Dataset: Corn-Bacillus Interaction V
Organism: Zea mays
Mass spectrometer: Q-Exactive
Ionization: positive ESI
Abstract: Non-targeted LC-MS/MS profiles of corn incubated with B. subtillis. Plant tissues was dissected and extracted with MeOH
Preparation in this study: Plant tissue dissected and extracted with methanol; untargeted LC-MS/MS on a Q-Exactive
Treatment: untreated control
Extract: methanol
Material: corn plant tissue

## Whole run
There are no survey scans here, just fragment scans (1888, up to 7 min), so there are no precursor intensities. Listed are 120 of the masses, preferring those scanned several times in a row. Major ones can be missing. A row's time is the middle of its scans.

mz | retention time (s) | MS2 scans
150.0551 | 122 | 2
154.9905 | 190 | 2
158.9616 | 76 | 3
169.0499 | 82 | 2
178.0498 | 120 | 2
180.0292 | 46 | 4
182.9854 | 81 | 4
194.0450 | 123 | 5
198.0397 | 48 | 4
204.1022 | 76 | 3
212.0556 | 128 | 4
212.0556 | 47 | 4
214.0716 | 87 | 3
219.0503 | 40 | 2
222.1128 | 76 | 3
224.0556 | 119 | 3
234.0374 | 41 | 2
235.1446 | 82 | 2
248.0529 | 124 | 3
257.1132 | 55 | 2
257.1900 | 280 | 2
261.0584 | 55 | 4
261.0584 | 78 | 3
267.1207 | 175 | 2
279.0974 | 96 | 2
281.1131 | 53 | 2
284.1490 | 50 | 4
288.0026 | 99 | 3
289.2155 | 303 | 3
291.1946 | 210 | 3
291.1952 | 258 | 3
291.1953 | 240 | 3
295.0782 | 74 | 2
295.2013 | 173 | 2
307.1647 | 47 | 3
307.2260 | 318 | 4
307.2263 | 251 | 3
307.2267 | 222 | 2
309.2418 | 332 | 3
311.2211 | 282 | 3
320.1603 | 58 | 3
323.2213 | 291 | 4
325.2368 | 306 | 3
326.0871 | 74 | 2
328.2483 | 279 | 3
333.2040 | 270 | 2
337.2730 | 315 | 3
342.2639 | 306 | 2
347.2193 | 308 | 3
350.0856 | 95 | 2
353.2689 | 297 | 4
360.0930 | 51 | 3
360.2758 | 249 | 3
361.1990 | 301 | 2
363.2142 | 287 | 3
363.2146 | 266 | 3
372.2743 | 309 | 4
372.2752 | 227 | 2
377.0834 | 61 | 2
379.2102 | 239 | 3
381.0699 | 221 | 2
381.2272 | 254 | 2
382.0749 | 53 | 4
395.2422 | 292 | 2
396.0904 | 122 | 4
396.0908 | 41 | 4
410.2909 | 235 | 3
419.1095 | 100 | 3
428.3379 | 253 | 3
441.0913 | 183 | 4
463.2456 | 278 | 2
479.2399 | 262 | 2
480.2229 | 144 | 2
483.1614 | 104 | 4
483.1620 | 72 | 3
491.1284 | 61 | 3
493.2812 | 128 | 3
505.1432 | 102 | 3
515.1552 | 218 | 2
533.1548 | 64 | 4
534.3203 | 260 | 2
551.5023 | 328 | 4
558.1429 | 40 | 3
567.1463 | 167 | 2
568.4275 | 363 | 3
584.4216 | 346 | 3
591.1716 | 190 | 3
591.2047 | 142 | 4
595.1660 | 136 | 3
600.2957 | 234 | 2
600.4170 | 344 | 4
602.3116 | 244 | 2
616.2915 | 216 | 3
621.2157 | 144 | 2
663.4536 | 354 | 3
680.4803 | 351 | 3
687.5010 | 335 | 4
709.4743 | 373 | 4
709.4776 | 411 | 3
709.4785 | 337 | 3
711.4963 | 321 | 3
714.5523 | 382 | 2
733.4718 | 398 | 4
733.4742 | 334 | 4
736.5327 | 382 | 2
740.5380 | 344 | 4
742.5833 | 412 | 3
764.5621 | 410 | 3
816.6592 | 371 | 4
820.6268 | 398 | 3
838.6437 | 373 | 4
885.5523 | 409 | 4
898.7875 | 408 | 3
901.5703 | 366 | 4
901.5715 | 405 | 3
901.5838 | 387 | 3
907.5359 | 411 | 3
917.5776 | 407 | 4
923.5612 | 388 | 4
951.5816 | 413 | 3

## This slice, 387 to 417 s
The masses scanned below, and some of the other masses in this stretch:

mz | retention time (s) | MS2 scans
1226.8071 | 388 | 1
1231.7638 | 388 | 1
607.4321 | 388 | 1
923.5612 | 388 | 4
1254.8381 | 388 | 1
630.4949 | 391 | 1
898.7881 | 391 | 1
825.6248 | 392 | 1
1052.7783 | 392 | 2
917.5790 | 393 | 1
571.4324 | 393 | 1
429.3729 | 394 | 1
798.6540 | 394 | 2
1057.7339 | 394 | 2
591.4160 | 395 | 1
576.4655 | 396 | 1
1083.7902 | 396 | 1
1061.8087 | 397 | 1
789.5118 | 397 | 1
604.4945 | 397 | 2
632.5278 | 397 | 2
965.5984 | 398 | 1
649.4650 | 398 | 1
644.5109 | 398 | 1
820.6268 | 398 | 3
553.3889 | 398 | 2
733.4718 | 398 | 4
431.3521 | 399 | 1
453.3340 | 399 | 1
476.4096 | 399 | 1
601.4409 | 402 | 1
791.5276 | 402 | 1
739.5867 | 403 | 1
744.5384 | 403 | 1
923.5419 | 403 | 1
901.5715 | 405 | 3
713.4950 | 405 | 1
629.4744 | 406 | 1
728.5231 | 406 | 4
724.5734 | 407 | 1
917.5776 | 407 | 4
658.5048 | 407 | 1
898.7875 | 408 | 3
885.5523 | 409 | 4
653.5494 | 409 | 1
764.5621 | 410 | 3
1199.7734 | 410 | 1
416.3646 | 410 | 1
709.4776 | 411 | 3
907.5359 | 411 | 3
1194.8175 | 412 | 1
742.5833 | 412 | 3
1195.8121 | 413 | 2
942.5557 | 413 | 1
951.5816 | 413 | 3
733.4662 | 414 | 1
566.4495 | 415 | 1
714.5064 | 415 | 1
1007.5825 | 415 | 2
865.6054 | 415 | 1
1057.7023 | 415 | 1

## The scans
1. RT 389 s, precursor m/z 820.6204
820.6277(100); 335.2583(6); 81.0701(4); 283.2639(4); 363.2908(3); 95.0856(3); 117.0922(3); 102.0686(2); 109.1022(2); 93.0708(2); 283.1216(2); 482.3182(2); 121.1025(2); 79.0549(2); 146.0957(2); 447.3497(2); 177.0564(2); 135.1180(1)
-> Ion formula probably C48H87NO7P+. This scan alone may not settle the call.
Peak formulas, by exact mass: 820.6277 precursor | 482.3182 C27H47O5P+• | 363.2908 C23H39O3+ | 335.2583 C21H35O3+ | 283.2639 C18H35O2+ | 283.1216 C17H17NO3+• | 177.0564 C13H7N+• | 146.0957 C10H12N+ | 135.1180 C10H15+ | 117.0922 C6H13O2+ | 109.1022 C8H13+ | 95.0856 C7H11+ | 93.0708 C7H9+ | 81.0701 C6H9+ | 79.0549 C6H7+

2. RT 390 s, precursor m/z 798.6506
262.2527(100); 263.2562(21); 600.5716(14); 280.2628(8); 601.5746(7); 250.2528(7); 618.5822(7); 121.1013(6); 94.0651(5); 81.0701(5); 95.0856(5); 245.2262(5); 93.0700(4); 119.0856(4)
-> Tentatively the lipid HexCer 40:2;O3 (C46H87NO9, [M+H]+).
Peak formulas, by exact mass: 618.5822 C40H76NO3+ | 600.5716 C40H74NO2+ | 280.2628 C18H34NO+ | 262.2527 C18H32N+ | 250.2528 C17H32N+ | 245.2262 C18H29+ | 121.1013 C9H13+ | 119.0856 C9H11+ | 95.0856 C7H11+ | 94.0651 C6H8N+ | 93.0700 C7H9+ | 81.0701 C6H9+

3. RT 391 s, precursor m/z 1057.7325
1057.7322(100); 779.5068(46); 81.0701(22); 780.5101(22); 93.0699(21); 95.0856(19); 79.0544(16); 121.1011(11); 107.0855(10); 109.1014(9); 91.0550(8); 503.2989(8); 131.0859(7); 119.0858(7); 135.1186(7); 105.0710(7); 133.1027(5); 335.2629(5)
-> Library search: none. No confident formula. Fragments with one fitting formula: 131.0859 C10H11+, 121.1011 C9H13+, 119.0858 C9H11+, 109.1014 C8H13+, 107.0855 C8H11+, 105.0710 C8H9+, 95.0856 C7H11+, 93.0699 C7H9+, 91.0550 C7H7+, 81.0701 C6H9+, 79.0544 C6H7+.

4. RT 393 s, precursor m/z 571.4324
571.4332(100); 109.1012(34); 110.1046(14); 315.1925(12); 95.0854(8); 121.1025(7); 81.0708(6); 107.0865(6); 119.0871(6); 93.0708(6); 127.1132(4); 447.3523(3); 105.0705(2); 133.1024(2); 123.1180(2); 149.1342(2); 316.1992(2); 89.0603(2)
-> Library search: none. No confident formula. Fragments with one fitting formula: 133.1024 C10H13+, 123.1180 C9H15+, 109.1012 C8H13+, 107.0865 C8H11+, 105.0705 C8H9+, 95.0854 C7H11+, 93.0708 C7H9+, 89.0603 C4H9O2+, 81.0708 C6H9+.

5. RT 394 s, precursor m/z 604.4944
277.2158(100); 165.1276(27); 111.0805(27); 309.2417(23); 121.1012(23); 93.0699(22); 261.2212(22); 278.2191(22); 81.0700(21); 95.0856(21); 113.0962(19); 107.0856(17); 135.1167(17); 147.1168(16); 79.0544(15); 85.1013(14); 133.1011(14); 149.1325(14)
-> Likely formula C37H62O5 ([M+NH4]+, ion C37H66NO5+).
Peak formulas, by exact mass: 309.2417 C19H33O3+ | 277.2158 C18H29O2+ | 261.2212 C18H29O+ | 165.1276 C11H17O+ | 149.1325 C11H17+ | 147.1168 C11H15+ | 135.1167 C10H15+ | 133.1011 C10H13+ | 121.1012 C9H13+ | 113.0962 C7H13O+ | 111.0805 C7H11O+ | 107.0856 C8H11+ | 95.0856 C7H11+ | 93.0699 C7H9+ | 85.1013 C6H13+ | 81.0700 C6H9+ | 79.0544 C6H7+

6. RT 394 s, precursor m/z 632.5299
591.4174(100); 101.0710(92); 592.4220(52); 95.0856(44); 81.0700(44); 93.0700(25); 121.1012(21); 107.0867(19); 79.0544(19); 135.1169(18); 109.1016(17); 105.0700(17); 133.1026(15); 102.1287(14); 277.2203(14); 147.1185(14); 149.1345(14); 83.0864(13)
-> Ion formula probably C39H70NO5+. This scan alone may not settle the call. Some main peaks are unassigned, so the spectrum may be mixed.

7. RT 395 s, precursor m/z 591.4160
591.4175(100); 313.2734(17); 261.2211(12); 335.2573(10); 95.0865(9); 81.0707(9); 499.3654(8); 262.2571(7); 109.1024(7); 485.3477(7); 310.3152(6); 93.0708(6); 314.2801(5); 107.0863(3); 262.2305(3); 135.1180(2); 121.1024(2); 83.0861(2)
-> Ion formula C40H56NaO2+; adduct and structure open. This ion alone may not settle the call.

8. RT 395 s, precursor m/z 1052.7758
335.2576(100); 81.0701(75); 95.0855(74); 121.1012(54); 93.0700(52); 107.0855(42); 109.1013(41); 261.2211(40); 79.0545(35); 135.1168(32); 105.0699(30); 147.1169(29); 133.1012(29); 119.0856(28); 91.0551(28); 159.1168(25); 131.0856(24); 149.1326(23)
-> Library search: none. No confident formula. Fragments with one fitting formula: 159.1168 C12H15+, 149.1326 C11H17+, 147.1169 C11H15+, 135.1168 C10H15+, 133.1012 C10H13+, 131.0856 C10H11+, 121.1012 C9H13+, 119.0856 C9H11+, 109.1013 C8H13+, 107.0855 C8H11+, 105.0699 C8H9+, 95.0855 C7H11+, 93.0700 C7H9+, 91.0551 C7H7+, 81.0701 C6H9+, 79.0545 C6H7+.

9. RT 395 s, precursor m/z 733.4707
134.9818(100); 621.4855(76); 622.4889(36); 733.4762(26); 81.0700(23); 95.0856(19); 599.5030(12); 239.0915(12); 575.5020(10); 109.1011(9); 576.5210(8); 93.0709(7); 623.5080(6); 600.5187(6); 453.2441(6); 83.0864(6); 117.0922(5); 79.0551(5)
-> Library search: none. No confident formula. Fragments with one fitting formula: 117.0922 C6H13O2+, 109.1011 C8H13+, 95.0856 C7H11+, 93.0709 C7H9+, 83.0864 C6H11+, 81.0700 C6H9+.

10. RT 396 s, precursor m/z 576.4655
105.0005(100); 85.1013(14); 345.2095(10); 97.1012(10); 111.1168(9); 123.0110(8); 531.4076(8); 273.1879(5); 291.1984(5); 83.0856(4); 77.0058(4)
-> Likely formula C32H62O5S ([M+NH4]+, ion C32H66NO5S+). Class: Carboxylic acids and derivatives.
Peak formulas, by exact mass: 531.4076 C30H59O5S+ loss of C2H7N | 291.1984 C15H31O3S+ | 273.1879 C15H29O2S+ | 123.0110 C3H7O3S+ | 111.1168 C8H15+ | 105.0005 C3H5O2S+ | 97.1012 C7H13+ | 85.1013 C6H13+ | 83.0856 C6H11+ | 77.0058 C2H5OS+
Candidates for C32H62O5S [M+NH4]+, with the chance of each: CCCCCCCCCCCCCCOC(=O)CCS(=O)CCC(=O)OCCCCCCCCCCCC (in silico) 0.19 | something else 0.81

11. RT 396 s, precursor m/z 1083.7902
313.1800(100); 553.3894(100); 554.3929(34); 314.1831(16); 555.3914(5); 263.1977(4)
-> Ion formula C60H116NaO10S2+; adduct and structure open. This ion alone may not settle the call. Some main peaks are unassigned, so the spectrum may be mixed.

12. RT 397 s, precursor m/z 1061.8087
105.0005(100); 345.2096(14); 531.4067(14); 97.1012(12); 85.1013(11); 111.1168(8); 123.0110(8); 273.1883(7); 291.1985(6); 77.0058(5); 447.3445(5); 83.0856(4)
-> Ion formula probably C60H117O10S2+.
Peak formulas, by exact mass: 447.3445 C28H47O4+ | 345.2096 C18H33O4S+ | 291.1985 C15H31O3S+ | 273.1883 C15H29O2S+ | 123.0110 C3H7O3S+ | 111.1168 C8H15+ | 105.0005 C3H5O2S+ | 97.1012 C7H13+ | 85.1013 C6H13+ | 83.0856 C6H11+ | 77.0058 C2H5OS+

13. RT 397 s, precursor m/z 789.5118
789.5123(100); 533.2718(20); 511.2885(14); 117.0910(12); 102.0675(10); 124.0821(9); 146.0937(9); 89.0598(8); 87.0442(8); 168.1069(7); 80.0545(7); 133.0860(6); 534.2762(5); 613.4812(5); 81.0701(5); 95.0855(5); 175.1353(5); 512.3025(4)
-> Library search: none. No confident formula. Mass differences fit C6H8O6 to 613.4812. Fragments with one fitting formula: 95.0855 C7H11+, 89.0598 C4H9O2+, 87.0442 C4H7O2+, 81.0701 C6H9+.

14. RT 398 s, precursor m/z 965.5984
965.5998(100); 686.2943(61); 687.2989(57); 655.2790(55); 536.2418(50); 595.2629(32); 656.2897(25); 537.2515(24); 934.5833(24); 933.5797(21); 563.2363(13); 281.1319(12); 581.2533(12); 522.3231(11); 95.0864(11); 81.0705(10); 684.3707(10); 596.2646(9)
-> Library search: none. No confident formula. Fragments with one fitting formula: 95.0864 C7H11+, 81.0705 C6H9+.

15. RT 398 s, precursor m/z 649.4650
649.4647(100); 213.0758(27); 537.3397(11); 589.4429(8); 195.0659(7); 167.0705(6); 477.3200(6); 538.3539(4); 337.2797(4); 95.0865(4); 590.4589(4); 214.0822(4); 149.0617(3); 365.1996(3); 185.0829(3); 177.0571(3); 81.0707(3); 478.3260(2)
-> Likely formula C36H66O8 ([M+Na]+, ion C36H66NaO8+). Class: Carboxylic acids and derivatives.
Peak formulas, by exact mass: 649.4647 precursor | 589.4429 C34H62NaO6+ loss of C2H4O2 | 537.3397 C28H50NaO8+ | 477.3200 C26H46NaO6+ | 213.0758 C10H13O5+ | 195.0659 C10H11O4+ | 167.0705 C9H11O3+ | 95.0865 C7H11+ | 81.0707 C6H9+

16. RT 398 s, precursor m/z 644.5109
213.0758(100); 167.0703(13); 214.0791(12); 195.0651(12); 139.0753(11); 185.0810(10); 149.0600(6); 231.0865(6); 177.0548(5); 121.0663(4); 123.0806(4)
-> Elutes with scan 15, and together they fit one molecule, C36H66O8, as [M+Na]+ there and [M+NH4]+ here. That would make the ion C36H70NO8+.
Peak formulas, by exact mass: 231.0865 C10H15O6+ | 213.0758 C10H13O5+ | 195.0651 C10H11O4+ | 185.0810 C9H13O4+ | 177.0548 C10H9O3+ | 167.0703 C9H11O3+ | 149.0600 C9H9O2+ | 139.0753 C8H11O2+ | 123.0806 C8H11O+

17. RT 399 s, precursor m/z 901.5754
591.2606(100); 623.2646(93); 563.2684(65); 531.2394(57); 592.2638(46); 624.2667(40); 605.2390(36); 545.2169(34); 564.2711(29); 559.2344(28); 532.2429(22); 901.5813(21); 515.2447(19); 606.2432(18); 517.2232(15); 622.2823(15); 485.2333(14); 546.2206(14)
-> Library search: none. No confident formula.

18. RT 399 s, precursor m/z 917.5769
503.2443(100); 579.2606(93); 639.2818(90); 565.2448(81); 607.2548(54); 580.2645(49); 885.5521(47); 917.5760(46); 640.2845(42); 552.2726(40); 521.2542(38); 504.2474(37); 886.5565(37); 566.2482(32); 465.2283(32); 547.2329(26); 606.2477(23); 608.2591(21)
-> Ion formula probably C56H77N4O7+.
Peak formulas, by exact mass: 917.5760 precursor | 886.5565 C55H74N4O6+• | 885.5521 C55H73N4O6+ loss of CH4O | 639.2818 C36H39N4O7+ | 607.2548 C35H35N4O6+ | 606.2477 C37H36NO7+ | 580.2645 C34H36N4O5+• | 579.2606 C34H35N4O5+ | 565.2448 C33H33N4O5+ | 547.2329 C33H31N4O4+
Candidates for C56H76N4O7 [M+H]+, with the chance of each: C=Cc1c(C)c2cc3nc(c4c5nc(cc6[nH]c(cc1[nH]2)c(C)c6CC)C(C)=C5C(=O)OC4(OC)C(=O)OC)C(CCC(=O)OCC=C(C)CCCC(C)CCCC(C)CCCC(C)C)C3C 0.26 | C=Cc1c2[nH]c(c1C)C=C1N=C(C(=C(O)C(=O)OC)C3=NC(=CC4=NC(=C2)C(C)=C4CC)C(C)=C3C(=O)OC)C(CCC(=O)OCC=C(C)CCCC(C)CCCC(C)CCCC(C)C)C1C 0.04 | something else 0.70

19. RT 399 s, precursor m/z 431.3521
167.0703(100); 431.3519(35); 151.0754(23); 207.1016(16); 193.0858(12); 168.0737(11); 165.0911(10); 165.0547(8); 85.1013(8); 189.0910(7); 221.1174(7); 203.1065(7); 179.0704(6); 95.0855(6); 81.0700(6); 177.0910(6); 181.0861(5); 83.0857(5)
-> Likely formula C28H46O3 ([M+H]+, ion C28H47O3+).
Peak formulas, by exact mass: 431.3519 precursor | 221.1174 C13H17O3+ | 207.1016 C12H15O3+ | 203.1065 C13H15O2+ | 193.0858 C11H13O3+ | 189.0910 C12H13O2+ | 181.0861 C10H13O3+ | 179.0704 C10H11O3+ | 177.0910 C11H13O2+ | 167.0703 C9H11O3+ | 165.0911 C10H13O2+ | 165.0547 C9H9O3+ | 151.0754 C9H11O2+ | 95.0855 C7H11+ | 85.1013 C6H13+ | 83.0857 C6H11+ | 81.0700 C6H9+
Candidates for C28H46O3 [M+H]+, with the chance of each: CC(=CCC1=C(O)C(C)=C(C)C(=O)C1=O)CCCC(C)CCCC(C)CCCC(C)C 0.25 | CC1=C(C)C2=C(CCC(C)(CCCC(C)CCCC(C)CCCC(C)C)O2)C(=O)C1=O 0.19 | 2-hexadecyl-2,7,8-trimethyl-3,4-dihydrochromene-5,6-dione, CCCCCCCCCCCCCCCCC1(C)CCC2=C(O1)C(C)=C(C)C(=O)C2=O 0.03 | something else 0.53

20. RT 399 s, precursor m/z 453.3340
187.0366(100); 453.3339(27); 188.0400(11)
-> Comes out with scan 19, and the two masses fit one molecule, C28H46O3, as [M+H]+ there and [M+Na]+ here. The ion is then C28H46NaO3+.
Peak formulas, by exact mass: 453.3339 precursor | 187.0366 C9H8NaO3+
Candidates for C28H46O3 [M+Na]+, with the chance of each: Cc1c(O)cc2c(c1C=O)OC(C)(CCCC(C)CCCC(C)CCCC(C)C)CC2 0.11 | Cc1cc(O)c(C=O)c2c1OC(C)(CCCC(C)CCCC(C)CCCC(C)C)CC2 0.10 | CC(=O)c1c(O)ccc2c1OC(C)(CCCC(C)CCCC(C)CCCC(C)C)CC2 0.06 | CC(=O)c1cc2c(cc1O)OC(C)(CCCC(C)CCCC(C)CCCC(C)C)CC2 0.04 | something else 0.69

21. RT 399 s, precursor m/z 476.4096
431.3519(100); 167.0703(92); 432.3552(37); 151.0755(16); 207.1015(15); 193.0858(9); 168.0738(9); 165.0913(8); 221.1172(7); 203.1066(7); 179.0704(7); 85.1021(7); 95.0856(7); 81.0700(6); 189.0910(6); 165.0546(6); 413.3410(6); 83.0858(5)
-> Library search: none. No confident formula. Mass differences fit C2H7N to 431.3519. Fragments with one fitting formula: 95.0856 C7H11+, 85.1021 C6H13+, 81.0700 C6H9+.

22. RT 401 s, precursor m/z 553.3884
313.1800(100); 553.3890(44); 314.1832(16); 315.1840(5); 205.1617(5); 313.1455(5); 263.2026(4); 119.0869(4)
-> Ion formula probably C30H58NaO5S+.
Peak formulas, by exact mass: 553.3890 precursor | 313.1800 C15H30NaO3S+ | 313.1455 C14H26NaO4S+ | 263.2026 C14H31O2S+ | 205.1617 C11H25OS+
Candidates for C30H58O5S [M+Na]+, with the chance of each: Didodecyl 3,3'-sulphinylbispropionate, CCCCCCCCCCCCOC(=O)CC[S+]([O-])CCC(=O)OCCCCCCCCCCCC 0.37 | something else 0.63

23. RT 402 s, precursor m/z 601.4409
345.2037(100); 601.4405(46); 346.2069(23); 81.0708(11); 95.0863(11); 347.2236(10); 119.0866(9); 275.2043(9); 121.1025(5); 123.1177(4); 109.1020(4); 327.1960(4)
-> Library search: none. No confident formula. Fragments with one fitting formula: 119.0866 C9H11+, 95.0863 C7H11+, 81.0708 C6H9+.

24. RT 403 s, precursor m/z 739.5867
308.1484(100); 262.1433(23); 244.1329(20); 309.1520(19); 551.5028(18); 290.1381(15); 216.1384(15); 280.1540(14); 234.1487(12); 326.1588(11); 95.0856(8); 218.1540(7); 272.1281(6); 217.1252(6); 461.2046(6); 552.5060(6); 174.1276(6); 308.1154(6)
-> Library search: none. No confident formula. Fragments with one fitting formula: 174.1276 C12H16N+, 95.0856 C7H11+.

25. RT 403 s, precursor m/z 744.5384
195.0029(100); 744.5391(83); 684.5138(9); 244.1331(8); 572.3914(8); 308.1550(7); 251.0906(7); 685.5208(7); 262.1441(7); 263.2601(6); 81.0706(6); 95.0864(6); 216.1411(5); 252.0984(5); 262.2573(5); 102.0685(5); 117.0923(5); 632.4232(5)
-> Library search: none. No confident formula. Fragments with one fitting formula: 95.0864 C7H11+, 81.0706 C6H9+.

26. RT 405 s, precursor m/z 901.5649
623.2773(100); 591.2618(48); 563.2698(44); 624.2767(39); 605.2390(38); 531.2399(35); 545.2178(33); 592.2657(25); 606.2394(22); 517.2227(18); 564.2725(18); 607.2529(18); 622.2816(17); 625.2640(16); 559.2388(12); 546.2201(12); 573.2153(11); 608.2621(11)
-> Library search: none. No confident formula.

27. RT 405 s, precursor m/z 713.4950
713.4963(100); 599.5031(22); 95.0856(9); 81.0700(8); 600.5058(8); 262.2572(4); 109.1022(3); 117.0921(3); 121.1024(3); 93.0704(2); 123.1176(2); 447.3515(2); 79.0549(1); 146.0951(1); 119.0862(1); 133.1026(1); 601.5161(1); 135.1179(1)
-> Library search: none. No confident formula. Fragments with one fitting formula: 123.1176 C9H15+, 121.1024 C9H13+, 119.0862 C9H11+, 117.0921 C6H13O2+, 109.1022 C8H13+, 95.0856 C7H11+, 93.0704 C7H9+, 81.0700 C6H9+, 79.0549 C6H7+.

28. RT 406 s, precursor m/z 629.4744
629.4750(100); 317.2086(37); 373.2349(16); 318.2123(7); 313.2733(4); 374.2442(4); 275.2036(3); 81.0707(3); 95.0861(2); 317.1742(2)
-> Ion formula probably C37H66NaO6+.
Peak formulas, by exact mass: 629.4750 precursor | 374.2442 C21H35NaO4+• | 373.2349 C21H34NaO4+ | 317.2086 C18H30NaO3+ | 313.2733 C19H37O3+ | 95.0861 C7H11+ | 81.0707 C6H9+

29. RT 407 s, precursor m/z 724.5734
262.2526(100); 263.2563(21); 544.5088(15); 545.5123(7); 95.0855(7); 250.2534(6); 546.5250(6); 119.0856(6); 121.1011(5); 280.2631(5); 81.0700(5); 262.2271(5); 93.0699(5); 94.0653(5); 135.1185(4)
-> Probably HexCer 36:3;O2, C42H77NO8, as [M+H]+.
Peak formulas, by exact mass: 546.5250 C36H68NO2+ | 544.5088 C36H66NO2+ | 280.2631 C18H34NO+ | 262.2526 C18H32N+ | 250.2534 C17H32N+ | 121.1011 C9H13+ | 119.0856 C9H11+ | 95.0855 C7H11+ | 94.0653 C6H8N+ | 93.0699 C7H9+ | 81.0700 C6H9+

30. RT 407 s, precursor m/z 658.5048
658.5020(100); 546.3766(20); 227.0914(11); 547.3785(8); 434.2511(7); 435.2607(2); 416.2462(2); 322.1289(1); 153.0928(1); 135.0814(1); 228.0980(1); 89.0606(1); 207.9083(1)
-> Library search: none. Candidate ion formulas, none certain: C40H68NO6+ 0.51. Assuming C40H68NO6+: assigned product ions: 546.3766 C32H52NO6+, 434.2511 C24H36NO6+, 416.2462 C24H34NO5+, 322.1289 C16H20NO6+, 227.0914 C11H15O5+, 135.0814 C9H11O+.

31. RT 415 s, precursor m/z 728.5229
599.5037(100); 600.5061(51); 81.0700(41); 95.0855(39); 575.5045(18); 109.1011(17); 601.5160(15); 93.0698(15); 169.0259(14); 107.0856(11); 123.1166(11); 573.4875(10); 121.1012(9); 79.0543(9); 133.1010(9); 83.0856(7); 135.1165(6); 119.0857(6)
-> Likely CCCCCC=CCC=CCCCCCCCC(=O)OCC(COP(=O)(O)OC)OC(=O)CCCCCCCC=CCC=CCCCCC or a close isomer (C40H71O8P, [M+NH4]+).
Peak formulas, by exact mass: 601.5160 C39H69O4+ | 599.5037 C39H67O4+ | 575.5045 C37H67O4+ | 573.4875 C37H65O4+ | 169.0259 C4H10O5P+ | 135.1165 C10H15+ | 133.1010 C10H13+ | 123.1166 C9H15+ | 121.1012 C9H13+ | 119.0857 C9H11+ | 109.1011 C8H13+ | 107.0856 C8H11+ | 95.0855 C7H11+ | 93.0698 C7H9+ | 83.0856 C6H11+ | 81.0700 C6H9+ | 79.0543 C6H7+

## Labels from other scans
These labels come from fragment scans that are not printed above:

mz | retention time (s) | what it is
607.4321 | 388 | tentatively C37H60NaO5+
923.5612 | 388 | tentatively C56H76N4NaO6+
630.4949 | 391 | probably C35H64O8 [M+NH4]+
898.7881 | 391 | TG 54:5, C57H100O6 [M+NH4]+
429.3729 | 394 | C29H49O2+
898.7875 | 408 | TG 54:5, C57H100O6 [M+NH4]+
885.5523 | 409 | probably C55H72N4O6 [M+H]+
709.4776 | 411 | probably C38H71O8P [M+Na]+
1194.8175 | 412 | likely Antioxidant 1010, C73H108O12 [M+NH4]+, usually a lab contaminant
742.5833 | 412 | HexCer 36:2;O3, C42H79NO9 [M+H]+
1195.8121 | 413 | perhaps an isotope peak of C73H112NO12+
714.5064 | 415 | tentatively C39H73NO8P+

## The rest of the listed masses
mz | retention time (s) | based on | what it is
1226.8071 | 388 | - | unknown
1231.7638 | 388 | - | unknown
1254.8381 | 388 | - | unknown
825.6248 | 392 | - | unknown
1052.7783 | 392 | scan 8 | unknown
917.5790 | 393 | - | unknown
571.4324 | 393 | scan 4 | unknown
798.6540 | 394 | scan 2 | tentatively HexCer 40:2;O3, C46H87NO9 [M+H]+
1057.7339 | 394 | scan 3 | unknown
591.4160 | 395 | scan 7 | probably C40H56NaO2+
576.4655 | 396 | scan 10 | probably C32H62O5S [M+NH4]+
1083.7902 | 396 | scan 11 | probably C60H116NaO10S2+ (the spectrum may be mixed)
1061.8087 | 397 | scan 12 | tentatively C60H117O10S2+
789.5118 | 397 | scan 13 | unknown
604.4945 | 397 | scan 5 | probably C37H62O5 [M+NH4]+
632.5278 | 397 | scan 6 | tentatively C39H70NO5+ (the spectrum may be mixed)
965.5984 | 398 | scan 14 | unknown
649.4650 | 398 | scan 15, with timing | probably [M+Na]+ of the molecule that gives 644.5109 (C36H66O8)
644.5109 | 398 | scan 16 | probably C36H66O8 [M+NH4]+
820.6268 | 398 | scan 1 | tentatively C48H87NO7P+
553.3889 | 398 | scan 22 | tentatively C30H58NaO5S+
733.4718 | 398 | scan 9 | unknown
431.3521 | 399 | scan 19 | probably C28H46O3 [M+H]+
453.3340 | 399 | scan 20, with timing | probably [M+Na]+ of the molecule that gives 431.3521 (C28H46O3)
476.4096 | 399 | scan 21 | unknown
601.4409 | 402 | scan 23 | unknown
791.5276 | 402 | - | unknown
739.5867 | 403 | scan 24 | unknown
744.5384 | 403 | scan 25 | unknown
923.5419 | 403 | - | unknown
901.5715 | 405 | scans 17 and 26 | unknown
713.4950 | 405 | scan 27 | unknown
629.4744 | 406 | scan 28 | tentatively C37H66NaO6+
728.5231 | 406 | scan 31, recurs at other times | likely CCCCCC=CCC=CCCCCCCCC(=O)OCC(COP(=O)(O)OC)OC(=O)CCCCCCCC=CCC=CCCCCC or an isomer, C40H71O8P [M+NH4]+ (perhaps background, or a peak's tail)
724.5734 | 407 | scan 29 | likely HexCer 36:3;O2, C42H77NO8 [M+H]+
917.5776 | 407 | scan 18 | tentatively C56H77N4O7+
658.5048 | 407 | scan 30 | unknown
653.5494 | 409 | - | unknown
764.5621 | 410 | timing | probably [M+Na]+ of the molecule that gives 742.5833 (HexCer 36:2;O3)
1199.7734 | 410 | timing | probably [M+Na]+ of the molecule that gives 1194.8175 (likely Antioxidant 1010), usually a lab contaminant
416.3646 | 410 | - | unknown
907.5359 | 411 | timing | probably [M+Na]+ of the molecule that gives 885.5523 (C55H72N4O6)
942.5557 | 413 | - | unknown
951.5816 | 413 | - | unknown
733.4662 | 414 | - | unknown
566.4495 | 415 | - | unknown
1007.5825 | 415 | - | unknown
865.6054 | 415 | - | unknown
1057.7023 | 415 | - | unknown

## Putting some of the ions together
- At 398 s, 2 masses probably come from one molecule, C36H66O8: 644.5109 [M+NH4]+ and 649.4650 [M+Na]+.
- At 399 s, 2 masses probably come from one molecule, C28H46O3: 431.3521 [M+H]+ and 453.3340 [M+Na]+.
- At 409 s, 2 masses probably come from one molecule, C55H72N4O6: 885.5523 [M+H]+ and 907.5359 [M+Na]+.
- At 412 s, 2 masses probably come from one molecule, likely Antioxidant 1010 (C73H108O12), usually a lab contaminant: 1194.8175 [M+NH4]+ and 1199.7734 [M+Na]+.
- At 412 s, 2 masses probably come from one molecule, HexCer 36:2;O3 (C42H79NO9): 742.5833 [M+H]+ and 764.5621 [M+Na]+.